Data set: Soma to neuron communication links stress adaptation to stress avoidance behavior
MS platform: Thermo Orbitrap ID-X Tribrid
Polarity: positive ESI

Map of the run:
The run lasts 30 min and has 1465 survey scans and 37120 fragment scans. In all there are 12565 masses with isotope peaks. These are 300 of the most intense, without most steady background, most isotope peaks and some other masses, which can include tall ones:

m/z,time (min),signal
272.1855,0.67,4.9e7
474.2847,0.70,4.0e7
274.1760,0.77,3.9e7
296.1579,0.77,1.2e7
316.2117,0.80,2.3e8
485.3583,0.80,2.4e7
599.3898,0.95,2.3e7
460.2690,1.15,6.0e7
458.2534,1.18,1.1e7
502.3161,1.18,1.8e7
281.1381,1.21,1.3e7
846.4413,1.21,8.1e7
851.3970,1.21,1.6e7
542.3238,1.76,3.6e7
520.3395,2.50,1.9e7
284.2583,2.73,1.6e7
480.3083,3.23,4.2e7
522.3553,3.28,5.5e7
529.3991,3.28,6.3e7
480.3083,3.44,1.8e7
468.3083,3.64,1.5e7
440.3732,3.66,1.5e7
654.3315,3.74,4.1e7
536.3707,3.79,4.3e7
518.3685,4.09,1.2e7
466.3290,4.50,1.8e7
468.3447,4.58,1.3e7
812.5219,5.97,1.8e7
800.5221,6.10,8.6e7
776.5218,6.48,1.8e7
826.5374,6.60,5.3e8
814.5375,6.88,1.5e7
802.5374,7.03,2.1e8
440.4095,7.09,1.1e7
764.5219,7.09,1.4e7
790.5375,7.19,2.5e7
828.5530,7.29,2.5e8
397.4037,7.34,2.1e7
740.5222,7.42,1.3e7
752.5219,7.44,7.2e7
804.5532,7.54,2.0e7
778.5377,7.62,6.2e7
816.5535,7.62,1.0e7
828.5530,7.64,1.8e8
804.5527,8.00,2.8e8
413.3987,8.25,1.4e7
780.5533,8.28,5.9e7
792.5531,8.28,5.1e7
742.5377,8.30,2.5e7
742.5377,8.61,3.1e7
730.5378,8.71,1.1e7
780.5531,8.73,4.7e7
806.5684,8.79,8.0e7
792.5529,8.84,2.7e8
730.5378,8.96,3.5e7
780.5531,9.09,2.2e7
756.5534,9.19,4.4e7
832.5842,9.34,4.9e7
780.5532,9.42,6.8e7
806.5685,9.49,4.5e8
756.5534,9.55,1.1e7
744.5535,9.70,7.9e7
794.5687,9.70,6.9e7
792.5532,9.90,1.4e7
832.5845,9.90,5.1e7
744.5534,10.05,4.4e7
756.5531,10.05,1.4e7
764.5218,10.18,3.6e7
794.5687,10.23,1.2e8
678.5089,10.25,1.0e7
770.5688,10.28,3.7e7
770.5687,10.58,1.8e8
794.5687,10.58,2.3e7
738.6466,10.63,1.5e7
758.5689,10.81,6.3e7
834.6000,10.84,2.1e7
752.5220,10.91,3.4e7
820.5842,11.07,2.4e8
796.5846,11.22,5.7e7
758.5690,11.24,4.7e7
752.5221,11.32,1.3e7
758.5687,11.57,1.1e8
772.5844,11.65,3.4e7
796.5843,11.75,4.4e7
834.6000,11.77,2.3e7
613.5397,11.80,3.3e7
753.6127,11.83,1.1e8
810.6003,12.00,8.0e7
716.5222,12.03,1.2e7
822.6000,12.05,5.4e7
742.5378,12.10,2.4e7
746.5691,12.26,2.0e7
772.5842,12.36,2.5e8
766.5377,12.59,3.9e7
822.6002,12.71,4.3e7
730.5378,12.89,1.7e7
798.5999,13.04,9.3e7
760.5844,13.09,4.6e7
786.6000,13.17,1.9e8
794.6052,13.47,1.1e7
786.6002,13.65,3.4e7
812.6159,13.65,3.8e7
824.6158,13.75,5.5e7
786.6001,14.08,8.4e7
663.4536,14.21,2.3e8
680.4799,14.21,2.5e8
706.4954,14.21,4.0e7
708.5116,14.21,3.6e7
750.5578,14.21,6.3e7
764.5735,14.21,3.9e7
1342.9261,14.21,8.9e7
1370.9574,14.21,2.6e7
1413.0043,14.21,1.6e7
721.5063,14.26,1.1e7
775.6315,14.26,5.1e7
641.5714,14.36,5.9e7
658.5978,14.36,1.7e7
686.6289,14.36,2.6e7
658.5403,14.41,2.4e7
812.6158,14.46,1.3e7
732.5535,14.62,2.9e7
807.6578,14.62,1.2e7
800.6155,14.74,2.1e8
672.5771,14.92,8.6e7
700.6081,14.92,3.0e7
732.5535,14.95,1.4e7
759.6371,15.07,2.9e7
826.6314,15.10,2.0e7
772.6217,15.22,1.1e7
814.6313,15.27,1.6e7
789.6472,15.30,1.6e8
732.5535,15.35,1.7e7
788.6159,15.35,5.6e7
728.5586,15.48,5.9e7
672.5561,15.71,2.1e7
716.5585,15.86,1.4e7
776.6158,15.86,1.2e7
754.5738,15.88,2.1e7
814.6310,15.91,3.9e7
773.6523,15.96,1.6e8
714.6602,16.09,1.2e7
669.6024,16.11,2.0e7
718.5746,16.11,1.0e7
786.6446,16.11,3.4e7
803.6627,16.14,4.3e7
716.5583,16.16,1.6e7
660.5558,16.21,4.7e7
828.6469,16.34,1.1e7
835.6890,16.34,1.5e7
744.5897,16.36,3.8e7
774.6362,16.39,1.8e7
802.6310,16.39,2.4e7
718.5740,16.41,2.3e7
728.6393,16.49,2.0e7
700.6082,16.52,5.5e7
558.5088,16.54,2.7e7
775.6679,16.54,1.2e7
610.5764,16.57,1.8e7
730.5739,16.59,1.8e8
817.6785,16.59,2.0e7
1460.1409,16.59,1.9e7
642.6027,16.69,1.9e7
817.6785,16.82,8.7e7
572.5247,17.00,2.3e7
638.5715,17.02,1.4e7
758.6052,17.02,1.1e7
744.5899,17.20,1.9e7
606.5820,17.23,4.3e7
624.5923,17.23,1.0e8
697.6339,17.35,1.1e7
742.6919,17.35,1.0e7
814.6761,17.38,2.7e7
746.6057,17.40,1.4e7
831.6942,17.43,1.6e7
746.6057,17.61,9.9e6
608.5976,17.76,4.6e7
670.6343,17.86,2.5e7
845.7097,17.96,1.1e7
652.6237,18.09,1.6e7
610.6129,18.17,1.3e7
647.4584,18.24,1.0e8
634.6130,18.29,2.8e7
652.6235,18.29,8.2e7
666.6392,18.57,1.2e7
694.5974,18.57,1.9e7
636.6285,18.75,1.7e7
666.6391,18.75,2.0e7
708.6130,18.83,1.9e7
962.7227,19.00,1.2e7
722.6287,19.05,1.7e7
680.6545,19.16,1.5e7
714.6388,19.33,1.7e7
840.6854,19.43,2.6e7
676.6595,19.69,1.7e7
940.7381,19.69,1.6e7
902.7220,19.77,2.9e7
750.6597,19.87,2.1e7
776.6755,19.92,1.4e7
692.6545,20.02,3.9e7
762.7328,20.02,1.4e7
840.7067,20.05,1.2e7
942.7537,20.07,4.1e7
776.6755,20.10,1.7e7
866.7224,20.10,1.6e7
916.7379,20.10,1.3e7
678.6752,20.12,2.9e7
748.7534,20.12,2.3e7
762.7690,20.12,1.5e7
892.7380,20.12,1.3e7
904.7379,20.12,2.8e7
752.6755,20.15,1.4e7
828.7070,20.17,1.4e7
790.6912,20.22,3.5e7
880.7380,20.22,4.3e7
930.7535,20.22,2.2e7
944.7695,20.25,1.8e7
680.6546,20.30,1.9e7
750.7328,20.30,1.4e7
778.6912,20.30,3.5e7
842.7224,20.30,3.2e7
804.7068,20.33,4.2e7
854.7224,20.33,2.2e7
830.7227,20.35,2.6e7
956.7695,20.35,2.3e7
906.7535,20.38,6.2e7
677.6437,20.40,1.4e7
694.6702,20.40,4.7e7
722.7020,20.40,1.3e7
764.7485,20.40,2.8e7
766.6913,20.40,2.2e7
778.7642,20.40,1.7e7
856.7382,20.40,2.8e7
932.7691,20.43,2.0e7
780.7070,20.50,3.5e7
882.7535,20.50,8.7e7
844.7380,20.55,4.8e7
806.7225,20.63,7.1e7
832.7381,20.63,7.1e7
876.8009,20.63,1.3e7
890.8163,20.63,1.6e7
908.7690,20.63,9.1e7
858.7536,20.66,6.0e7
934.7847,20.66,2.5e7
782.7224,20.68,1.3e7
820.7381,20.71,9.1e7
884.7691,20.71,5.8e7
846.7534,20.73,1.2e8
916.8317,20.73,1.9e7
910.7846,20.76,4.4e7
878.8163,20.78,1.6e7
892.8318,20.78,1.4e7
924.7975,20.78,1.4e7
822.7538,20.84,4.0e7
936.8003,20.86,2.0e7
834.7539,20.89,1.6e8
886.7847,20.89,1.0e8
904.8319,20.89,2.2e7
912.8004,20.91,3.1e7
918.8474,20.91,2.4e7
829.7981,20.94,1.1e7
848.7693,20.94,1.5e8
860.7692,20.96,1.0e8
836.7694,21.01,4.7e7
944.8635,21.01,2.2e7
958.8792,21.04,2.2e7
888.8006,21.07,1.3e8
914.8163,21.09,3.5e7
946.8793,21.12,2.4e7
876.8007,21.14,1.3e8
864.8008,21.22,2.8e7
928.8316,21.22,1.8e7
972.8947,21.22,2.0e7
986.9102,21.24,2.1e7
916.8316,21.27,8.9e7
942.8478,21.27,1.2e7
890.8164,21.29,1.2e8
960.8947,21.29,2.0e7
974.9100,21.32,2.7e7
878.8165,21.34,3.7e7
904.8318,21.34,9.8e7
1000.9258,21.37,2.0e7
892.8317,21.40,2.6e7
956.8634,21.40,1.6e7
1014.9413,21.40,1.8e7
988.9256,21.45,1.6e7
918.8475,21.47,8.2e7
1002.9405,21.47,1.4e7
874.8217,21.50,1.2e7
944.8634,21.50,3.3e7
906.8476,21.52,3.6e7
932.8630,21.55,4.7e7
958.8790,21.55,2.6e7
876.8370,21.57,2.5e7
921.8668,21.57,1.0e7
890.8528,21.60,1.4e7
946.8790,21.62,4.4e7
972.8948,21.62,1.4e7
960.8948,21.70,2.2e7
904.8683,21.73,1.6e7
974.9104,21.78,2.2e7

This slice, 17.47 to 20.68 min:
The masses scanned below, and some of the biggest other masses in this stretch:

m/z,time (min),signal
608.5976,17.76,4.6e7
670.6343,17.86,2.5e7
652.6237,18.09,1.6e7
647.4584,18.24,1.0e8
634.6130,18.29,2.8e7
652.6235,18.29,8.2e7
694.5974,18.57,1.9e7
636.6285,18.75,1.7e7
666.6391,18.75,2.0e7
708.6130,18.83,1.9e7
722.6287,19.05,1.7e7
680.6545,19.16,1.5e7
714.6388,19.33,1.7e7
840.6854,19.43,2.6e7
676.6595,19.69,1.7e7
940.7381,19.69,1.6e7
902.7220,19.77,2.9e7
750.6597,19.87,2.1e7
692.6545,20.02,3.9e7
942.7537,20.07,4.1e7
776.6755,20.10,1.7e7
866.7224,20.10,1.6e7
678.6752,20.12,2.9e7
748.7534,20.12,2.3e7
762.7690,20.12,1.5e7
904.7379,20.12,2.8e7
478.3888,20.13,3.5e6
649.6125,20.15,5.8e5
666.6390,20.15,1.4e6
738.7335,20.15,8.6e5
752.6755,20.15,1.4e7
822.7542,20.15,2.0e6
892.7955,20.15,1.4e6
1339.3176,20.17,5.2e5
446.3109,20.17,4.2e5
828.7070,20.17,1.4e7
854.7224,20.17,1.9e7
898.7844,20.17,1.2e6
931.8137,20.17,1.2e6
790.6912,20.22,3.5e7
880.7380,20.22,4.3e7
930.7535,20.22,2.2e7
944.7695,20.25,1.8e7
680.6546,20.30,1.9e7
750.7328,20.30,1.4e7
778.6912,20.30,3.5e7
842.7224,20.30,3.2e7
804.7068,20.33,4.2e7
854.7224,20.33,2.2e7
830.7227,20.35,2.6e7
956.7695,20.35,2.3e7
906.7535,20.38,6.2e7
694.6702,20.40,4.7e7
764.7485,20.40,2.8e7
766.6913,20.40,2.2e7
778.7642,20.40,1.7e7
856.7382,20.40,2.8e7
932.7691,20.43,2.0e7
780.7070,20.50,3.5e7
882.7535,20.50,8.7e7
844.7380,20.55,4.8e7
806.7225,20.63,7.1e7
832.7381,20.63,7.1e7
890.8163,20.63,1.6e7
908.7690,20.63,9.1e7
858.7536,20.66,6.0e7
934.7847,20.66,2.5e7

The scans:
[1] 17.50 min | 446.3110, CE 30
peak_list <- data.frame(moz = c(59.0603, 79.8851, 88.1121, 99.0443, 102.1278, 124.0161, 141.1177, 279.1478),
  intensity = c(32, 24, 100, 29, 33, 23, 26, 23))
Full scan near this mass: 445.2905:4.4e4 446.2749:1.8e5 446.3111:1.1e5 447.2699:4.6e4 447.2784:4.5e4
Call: Small ions: 102.1278 C6H16N+, 99.0443 C5H7O2+, 88.1121 C5H14N+, 59.0603 C2H7N2+. The spectrum may be mixed.

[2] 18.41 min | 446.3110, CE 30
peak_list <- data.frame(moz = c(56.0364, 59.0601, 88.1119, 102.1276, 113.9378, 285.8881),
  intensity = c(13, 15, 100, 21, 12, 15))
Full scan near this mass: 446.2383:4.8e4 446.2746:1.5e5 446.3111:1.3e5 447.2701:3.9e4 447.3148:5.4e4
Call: Small ions: 102.1276 C6H16N+, 88.1119 C5H14N+, 59.0601 C2H7N2+. The spectrum may be mixed.

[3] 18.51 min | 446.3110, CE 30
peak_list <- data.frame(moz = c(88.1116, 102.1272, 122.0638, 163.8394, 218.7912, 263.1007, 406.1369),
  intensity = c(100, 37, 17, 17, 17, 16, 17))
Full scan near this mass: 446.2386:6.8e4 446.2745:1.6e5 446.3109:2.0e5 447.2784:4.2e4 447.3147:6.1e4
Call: Tentative formulas, best first: C23H44NO7+ 0.55. If C23H44NO7+: fragments: 102.1272 C6H16N+, 88.1116 C5H14N+. The spectrum may be mixed.

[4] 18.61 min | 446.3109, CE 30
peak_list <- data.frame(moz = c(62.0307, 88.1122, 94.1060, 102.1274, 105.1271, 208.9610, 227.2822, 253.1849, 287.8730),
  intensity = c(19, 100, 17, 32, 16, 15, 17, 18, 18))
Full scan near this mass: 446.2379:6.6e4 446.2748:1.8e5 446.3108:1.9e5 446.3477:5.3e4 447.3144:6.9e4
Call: Small ions: 102.1274 C6H16N+, 88.1122 C5H14N+. Tentative formulas, best first: C23H44NO7+ 0.24. The spectrum may be mixed.

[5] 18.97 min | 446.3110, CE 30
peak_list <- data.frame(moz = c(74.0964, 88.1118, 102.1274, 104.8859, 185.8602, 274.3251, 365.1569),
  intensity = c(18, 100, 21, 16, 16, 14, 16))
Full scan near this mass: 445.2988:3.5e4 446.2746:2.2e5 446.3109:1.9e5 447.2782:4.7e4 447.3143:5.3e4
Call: Small ions: 102.1274 C6H16N+, 88.1118 C5H14N+, 74.0964 C4H12N+. Tentative formulas, best first: C23H44NO7+ 0.46. The spectrum may be mixed.

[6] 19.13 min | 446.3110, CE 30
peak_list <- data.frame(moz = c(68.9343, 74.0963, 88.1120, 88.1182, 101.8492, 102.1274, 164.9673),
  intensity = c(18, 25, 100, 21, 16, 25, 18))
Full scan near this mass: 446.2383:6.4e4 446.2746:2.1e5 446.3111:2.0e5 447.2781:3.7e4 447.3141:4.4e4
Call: Small ions: 102.1274 C6H16N+, 88.1120 C5H14N+, 74.0963 C4H12N+. Tentative formulas, best first: C23H44NO7+ 0.49. The spectrum may be mixed.

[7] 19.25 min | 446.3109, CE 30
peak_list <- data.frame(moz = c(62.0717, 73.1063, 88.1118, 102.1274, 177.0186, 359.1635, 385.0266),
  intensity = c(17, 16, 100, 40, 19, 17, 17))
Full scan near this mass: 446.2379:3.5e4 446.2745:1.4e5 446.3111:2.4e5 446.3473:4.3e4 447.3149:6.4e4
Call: Small ions: 102.1274 C6H16N+, 88.1118 C5H14N+. Tentative formulas, best first: C23H44NO7+ 0.34.

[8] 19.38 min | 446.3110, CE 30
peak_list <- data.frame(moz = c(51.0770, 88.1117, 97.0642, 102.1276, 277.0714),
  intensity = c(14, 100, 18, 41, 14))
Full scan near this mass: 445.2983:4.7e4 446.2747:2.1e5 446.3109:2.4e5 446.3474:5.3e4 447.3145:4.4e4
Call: Ion formula probably C23H44NO7+. This scan alone may not settle the call. The spectrum may be mixed.
Annotated peaks:
m/z 88.1117 C5H14N+
m/z 97.0642 C6H9O+
m/z 102.1276 C6H16N+

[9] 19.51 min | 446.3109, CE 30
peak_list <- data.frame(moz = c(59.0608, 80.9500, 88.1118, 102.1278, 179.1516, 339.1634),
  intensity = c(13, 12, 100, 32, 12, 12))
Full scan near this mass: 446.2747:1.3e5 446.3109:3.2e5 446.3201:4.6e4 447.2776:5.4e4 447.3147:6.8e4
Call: Ion formula probably C23H44NO7+. This scan alone may not settle the call.
Annotated peaks:
m/z 88.1118 C5H14N+
m/z 102.1278 C6H16N+

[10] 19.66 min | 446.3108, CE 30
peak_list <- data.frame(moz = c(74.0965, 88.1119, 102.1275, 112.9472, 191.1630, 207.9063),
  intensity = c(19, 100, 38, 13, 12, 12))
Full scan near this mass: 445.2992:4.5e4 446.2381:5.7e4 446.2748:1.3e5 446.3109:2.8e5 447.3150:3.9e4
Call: Ion formula probably C23H44NO7+. This scan alone may not settle the call.
Annotated peaks:
m/z 74.0965 C4H12N+
m/z 88.1119 C5H14N+
m/z 102.1275 C6H16N+
m/z 191.1630 C10H23O3+

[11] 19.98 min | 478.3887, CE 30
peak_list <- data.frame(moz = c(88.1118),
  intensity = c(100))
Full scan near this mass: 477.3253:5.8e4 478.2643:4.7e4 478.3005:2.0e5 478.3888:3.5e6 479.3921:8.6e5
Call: Composition C29H52NO4+; not identified further. Likely class: Steroids and steroid derivatives.
Annotated peaks:
m/z 88.1118 C5H14N+

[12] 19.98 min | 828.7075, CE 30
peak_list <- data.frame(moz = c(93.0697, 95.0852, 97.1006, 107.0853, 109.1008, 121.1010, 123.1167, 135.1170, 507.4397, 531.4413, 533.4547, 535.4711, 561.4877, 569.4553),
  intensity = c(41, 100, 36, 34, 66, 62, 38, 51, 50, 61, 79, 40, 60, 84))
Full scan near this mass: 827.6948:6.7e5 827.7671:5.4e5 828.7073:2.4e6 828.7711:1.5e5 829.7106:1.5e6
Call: Composition C52H94NO6+; not identified further.
Annotated peaks:
m/z 93.0697 C7H9+
m/z 95.0852 C7H11+
m/z 97.1006 C7H13+
m/z 107.0853 C8H11+
m/z 109.1008 C8H13+
m/z 121.1010 C9H13+
m/z 123.1167 C9H15+
m/z 135.1170 C10H15+
m/z 507.4397 C32H59O4+
m/z 533.4547 C34H61O4+
m/z 535.4711 C34H63O4+
m/z 561.4877 C36H65O4+
m/z 569.4553 C37H61O4+

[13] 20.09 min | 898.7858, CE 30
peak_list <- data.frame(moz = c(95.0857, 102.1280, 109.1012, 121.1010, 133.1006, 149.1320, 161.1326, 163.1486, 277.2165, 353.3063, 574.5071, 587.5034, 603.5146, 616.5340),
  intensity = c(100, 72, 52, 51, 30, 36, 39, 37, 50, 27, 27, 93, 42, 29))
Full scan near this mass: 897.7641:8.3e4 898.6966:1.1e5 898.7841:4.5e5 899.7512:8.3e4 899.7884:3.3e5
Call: Composition C57H104NO6+; not identified further. Likely class: Glycerolipids.
Annotated peaks:
m/z 95.0857 C7H11+
m/z 109.1012 C8H13+
m/z 121.1010 C9H13+
m/z 133.1006 C10H13+
m/z 149.1320 C11H17+
m/z 161.1326 C12H17+
m/z 163.1486 C12H19+
m/z 277.2165 C18H29O2+
m/z 353.3063 C25H39N+•
m/z 587.5034 C38H67O4+

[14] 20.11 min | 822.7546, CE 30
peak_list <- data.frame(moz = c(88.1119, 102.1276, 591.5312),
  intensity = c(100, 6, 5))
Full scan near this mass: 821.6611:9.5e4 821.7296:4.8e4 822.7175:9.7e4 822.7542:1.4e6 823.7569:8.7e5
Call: Ion formula probably C51H100NO6+.

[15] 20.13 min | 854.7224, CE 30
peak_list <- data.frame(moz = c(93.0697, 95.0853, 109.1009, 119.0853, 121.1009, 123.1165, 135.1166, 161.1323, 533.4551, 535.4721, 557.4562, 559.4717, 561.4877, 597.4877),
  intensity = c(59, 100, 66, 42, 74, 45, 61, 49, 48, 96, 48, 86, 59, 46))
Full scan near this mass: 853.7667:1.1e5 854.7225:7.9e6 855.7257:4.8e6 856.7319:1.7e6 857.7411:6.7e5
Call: Lipid: TG 51:6 (C54H92O6, [M+NH4]+).
Annotated peaks:
m/z 93.0697 C7H9+
m/z 95.0853 C7H11+
m/z 109.1009 C8H13+
m/z 119.0853 C9H11+
m/z 121.1009 C9H13+
m/z 123.1165 C9H15+
m/z 135.1166 C10H15+
m/z 161.1323 C12H17+
m/z 533.4551 C34H61O4+
m/z 535.4721 C34H63O4+
m/z 557.4562 C36H61O4+
m/z 559.4717 C36H63O4+
m/z 561.4877 C36H65O4+
m/z 597.4877 C39H65O4+

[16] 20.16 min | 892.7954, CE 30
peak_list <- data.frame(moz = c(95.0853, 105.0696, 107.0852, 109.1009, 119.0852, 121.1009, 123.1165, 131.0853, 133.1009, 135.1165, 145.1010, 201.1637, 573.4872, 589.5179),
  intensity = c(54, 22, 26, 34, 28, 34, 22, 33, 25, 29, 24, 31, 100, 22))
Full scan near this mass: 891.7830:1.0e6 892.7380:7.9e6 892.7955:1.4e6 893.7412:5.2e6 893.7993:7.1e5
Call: Ion formula probably C55H106NO7+. This scan alone may not settle the call. The spectrum may be mixed.
Annotated peaks:
m/z 95.0853 C7H11+
m/z 105.0696 C8H9+
m/z 107.0852 C8H11+
m/z 109.1009 C8H13+
m/z 119.0852 C9H11+
m/z 121.1009 C9H13+
m/z 123.1165 C9H15+
m/z 131.0853 C10H11+
m/z 133.1009 C10H13+
m/z 135.1165 C10H15+
m/z 145.1010 C11H13+
m/z 201.1637 C15H21+
m/z 589.5179 C38H69O4+

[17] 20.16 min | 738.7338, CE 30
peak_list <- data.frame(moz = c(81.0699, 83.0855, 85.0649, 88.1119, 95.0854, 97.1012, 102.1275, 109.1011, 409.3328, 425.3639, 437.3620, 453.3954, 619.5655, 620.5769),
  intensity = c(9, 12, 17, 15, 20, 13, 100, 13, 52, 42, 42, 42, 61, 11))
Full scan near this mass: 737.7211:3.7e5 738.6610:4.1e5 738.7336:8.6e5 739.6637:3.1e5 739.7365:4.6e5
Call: Small ions: 109.1011 C8H13+, 102.1275 C6H16N+, 97.1012 C7H13+, 95.0854 C7H11+, 88.1119 C5H14N+, 85.0649 C5H9O+, 83.0855 C6H11+, 81.0699 C6H9+.

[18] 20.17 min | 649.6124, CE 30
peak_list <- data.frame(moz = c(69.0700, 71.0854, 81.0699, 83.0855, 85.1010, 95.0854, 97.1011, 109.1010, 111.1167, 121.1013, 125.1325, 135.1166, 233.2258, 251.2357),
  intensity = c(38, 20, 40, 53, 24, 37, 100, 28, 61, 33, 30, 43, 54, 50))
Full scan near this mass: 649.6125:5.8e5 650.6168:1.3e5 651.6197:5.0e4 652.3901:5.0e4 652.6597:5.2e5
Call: Ion formula probably C42H81O4+.
Annotated peaks:
m/z 69.0700 C5H9+
m/z 71.0854 C5H11+
m/z 81.0699 C6H9+
m/z 83.0855 C6H11+
m/z 85.1010 C6H13+
m/z 95.0854 C7H11+
m/z 97.1011 C7H13+
m/z 109.1010 C8H13+
m/z 111.1167 C8H15+
m/z 121.1013 C9H13+
m/z 125.1325 C9H17+
m/z 135.1166 C10H15+
m/z 233.2258 C17H29+
m/z 251.2357 C17H31O+

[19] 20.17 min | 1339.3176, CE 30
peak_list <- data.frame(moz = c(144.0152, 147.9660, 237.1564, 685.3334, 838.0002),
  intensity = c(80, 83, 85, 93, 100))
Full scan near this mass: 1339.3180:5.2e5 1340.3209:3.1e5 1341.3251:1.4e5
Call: Composition C88H172NO6+; not identified further. Another ion of the same compound would help confirm this. Much of the strong signal is not assigned to this ion.

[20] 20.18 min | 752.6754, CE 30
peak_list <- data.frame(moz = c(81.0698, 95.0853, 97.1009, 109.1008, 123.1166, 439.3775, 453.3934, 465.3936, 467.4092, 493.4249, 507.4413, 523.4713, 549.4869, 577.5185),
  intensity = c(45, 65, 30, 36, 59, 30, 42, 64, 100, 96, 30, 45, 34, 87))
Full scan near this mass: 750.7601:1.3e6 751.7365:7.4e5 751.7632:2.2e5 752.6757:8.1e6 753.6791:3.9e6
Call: Composition C46H90NO6+; not identified further. Likely class: Glycerolipids.
Annotated peaks:
m/z 81.0698 C6H9+
m/z 95.0853 C7H11+
m/z 97.1009 C7H13+
m/z 109.1008 C8H13+
m/z 123.1166 C9H15+
m/z 439.3775 C27H51O4+
m/z 453.3934 C28H53O4+
m/z 465.3936 C29H53O4+
m/z 467.4092 C29H55O4+
m/z 493.4249 C31H57O4+
m/z 523.4713 C33H63O4+
m/z 549.4869 C35H65O4+
m/z 577.5185 C37H69O4+

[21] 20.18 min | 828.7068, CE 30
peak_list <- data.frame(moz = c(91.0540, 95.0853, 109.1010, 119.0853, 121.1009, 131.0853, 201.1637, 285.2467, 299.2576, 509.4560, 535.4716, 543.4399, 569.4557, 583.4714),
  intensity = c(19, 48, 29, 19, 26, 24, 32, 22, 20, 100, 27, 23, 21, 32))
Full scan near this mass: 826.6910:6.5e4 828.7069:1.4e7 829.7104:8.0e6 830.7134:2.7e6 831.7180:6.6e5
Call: [M+NH4]+ of TG 49:5, C52H90O6 (rule-based lipid annotation). Sum composition; the individual chains are not resolved.
Annotated peaks:
m/z 91.0540 C7H7+
m/z 95.0853 C7H11+
m/z 109.1010 C8H13+
m/z 119.0853 C9H11+
m/z 121.1009 C9H13+
m/z 131.0853 C10H11+
m/z 201.1637 C15H21+
m/z 299.2576 C18H35O3+
m/z 509.4560 C32H61O4+
m/z 535.4716 C34H63O4+
m/z 543.4399 C35H59O4+
m/z 569.4557 C37H61O4+
m/z 583.4714 C38H63O4+

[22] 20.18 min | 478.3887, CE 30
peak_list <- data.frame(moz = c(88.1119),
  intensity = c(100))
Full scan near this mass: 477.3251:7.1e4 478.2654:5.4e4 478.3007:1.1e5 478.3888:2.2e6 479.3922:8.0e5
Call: Composition C29H52NO4+; not identified further. Likely class: Steroids and steroid derivatives.
Annotated peaks:
m/z 88.1119 C5H14N+

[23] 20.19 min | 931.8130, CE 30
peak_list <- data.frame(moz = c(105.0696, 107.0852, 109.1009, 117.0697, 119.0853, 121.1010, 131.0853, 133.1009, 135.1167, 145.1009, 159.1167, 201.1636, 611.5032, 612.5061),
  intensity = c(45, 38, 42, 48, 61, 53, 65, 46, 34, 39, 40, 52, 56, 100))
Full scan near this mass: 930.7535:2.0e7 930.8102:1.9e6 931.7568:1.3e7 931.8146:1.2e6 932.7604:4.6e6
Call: Small ions: 159.1167 C12H15+, 145.1009 C11H13+, 135.1167 C10H15+, 133.1009 C10H13+, 131.0853 C10H11+, 121.1010 C9H13+, 119.0853 C9H11+, 117.0697 C9H9+, 109.1009 C8H13+, 107.0852 C8H11+, 105.0696 C8H9+. The spectrum may be mixed.

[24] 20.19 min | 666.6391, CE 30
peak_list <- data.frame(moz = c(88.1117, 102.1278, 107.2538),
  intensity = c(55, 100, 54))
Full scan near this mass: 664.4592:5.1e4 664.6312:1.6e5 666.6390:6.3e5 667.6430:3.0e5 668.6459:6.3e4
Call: Composition C42H84NO4+; not identified further. This scan alone may not settle the call.

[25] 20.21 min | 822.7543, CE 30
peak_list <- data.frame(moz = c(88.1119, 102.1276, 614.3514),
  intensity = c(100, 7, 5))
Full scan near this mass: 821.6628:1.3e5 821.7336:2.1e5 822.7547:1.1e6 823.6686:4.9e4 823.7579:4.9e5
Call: Ion formula probably C51H100NO6+.

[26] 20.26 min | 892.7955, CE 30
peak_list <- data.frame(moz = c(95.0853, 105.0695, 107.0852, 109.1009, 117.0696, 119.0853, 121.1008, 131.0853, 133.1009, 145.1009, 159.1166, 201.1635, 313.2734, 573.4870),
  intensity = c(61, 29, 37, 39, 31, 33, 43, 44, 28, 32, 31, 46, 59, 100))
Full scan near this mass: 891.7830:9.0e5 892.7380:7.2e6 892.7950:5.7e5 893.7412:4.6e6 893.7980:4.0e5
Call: Ion formula probably C55H106NO7+. This scan alone may not settle the call. The spectrum may be mixed.
Annotated peaks:
m/z 95.0853 C7H11+
m/z 105.0695 C8H9+
m/z 107.0852 C8H11+
m/z 109.1009 C8H13+
m/z 117.0696 C9H9+
m/z 119.0853 C9H11+
m/z 121.1008 C9H13+
m/z 131.0853 C10H11+
m/z 133.1009 C10H13+
m/z 145.1009 C11H13+
m/z 159.1166 C12H15+
m/z 201.1635 C15H21+
m/z 313.2734 C19H37O3+

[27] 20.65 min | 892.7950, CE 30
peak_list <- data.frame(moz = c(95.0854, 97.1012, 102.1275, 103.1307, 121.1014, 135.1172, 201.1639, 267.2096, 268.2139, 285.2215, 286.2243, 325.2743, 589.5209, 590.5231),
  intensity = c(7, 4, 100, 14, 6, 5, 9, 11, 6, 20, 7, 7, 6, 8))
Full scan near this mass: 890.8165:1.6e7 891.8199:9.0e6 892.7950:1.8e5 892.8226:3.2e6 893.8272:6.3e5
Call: Small ions: 102.1275 C6H16N+, 95.0854 C7H11+. The spectrum may be mixed.

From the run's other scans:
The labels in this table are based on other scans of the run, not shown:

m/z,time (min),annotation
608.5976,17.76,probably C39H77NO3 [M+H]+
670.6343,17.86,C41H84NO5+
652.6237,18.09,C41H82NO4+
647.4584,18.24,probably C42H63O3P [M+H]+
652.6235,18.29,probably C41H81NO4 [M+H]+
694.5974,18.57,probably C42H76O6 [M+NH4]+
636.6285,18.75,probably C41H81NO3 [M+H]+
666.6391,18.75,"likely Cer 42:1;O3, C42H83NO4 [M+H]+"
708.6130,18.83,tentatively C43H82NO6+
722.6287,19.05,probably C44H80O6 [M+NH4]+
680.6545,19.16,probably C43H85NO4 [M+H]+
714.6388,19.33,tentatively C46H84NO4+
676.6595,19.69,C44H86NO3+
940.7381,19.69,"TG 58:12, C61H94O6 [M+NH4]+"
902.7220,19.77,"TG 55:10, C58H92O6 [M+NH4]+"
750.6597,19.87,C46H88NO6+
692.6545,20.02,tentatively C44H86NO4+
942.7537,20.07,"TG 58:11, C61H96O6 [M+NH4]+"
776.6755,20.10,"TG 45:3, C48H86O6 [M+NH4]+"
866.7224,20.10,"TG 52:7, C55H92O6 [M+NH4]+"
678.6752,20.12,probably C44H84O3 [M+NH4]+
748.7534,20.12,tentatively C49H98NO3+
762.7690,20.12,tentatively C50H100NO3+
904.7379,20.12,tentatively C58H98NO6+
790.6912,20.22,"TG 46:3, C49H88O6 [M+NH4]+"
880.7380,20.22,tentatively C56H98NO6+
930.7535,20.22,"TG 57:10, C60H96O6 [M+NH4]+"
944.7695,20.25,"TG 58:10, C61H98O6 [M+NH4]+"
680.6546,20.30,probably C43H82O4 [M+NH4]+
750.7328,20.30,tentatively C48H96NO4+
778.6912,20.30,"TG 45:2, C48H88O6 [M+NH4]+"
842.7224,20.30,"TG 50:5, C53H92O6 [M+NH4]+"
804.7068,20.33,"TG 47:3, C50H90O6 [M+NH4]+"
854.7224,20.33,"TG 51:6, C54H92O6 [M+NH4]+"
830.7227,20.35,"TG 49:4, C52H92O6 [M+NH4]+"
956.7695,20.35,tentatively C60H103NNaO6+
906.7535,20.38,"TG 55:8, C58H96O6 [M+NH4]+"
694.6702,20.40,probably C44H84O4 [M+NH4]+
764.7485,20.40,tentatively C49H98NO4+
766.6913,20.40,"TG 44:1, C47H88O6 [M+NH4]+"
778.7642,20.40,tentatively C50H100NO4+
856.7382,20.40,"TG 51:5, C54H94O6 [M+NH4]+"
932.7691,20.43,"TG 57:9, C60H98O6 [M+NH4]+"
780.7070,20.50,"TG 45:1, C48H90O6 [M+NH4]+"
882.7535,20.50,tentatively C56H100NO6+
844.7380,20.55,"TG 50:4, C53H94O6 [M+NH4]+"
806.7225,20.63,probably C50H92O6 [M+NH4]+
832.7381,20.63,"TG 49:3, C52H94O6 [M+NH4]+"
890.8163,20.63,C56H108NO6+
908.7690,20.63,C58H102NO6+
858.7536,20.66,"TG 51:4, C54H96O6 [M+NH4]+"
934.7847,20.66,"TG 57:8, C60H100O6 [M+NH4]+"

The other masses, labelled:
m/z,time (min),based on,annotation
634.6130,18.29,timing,probably [M+H-H2O]+ of the molecule that gives 652.6235 (C41H81NO4)
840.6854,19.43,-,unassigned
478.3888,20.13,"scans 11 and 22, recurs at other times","C29H52NO4+ (perhaps background, or a peak's tail)"
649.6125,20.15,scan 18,tentatively C42H81O4+
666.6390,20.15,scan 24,probably C42H84NO4+
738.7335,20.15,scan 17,unassigned
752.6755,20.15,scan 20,C46H90NO6+
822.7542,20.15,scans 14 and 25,tentatively C51H100NO6+
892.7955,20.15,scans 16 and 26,tentatively C55H106NO7+ (the spectrum may be mixed)
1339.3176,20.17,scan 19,probably C88H172NO6+ (the spectrum may be mixed)
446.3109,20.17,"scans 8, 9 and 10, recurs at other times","tentatively C23H44NO7+ (the spectrum may be mixed) (perhaps background, or a peak's tail)"
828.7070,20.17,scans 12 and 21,"TG 49:5, C52H90O6 [M+NH4]+"
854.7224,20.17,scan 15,"TG 51:6, C54H92O6 [M+NH4]+"
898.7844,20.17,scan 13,C57H104NO6+
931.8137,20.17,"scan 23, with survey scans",probably an isotope peak of 930.8102

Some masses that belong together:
- At 18.29 min, 2 masses probably come from one molecule, C41H81NO4: 652.6235 [M+H]+ and 634.6130 [M+H-H2O]+.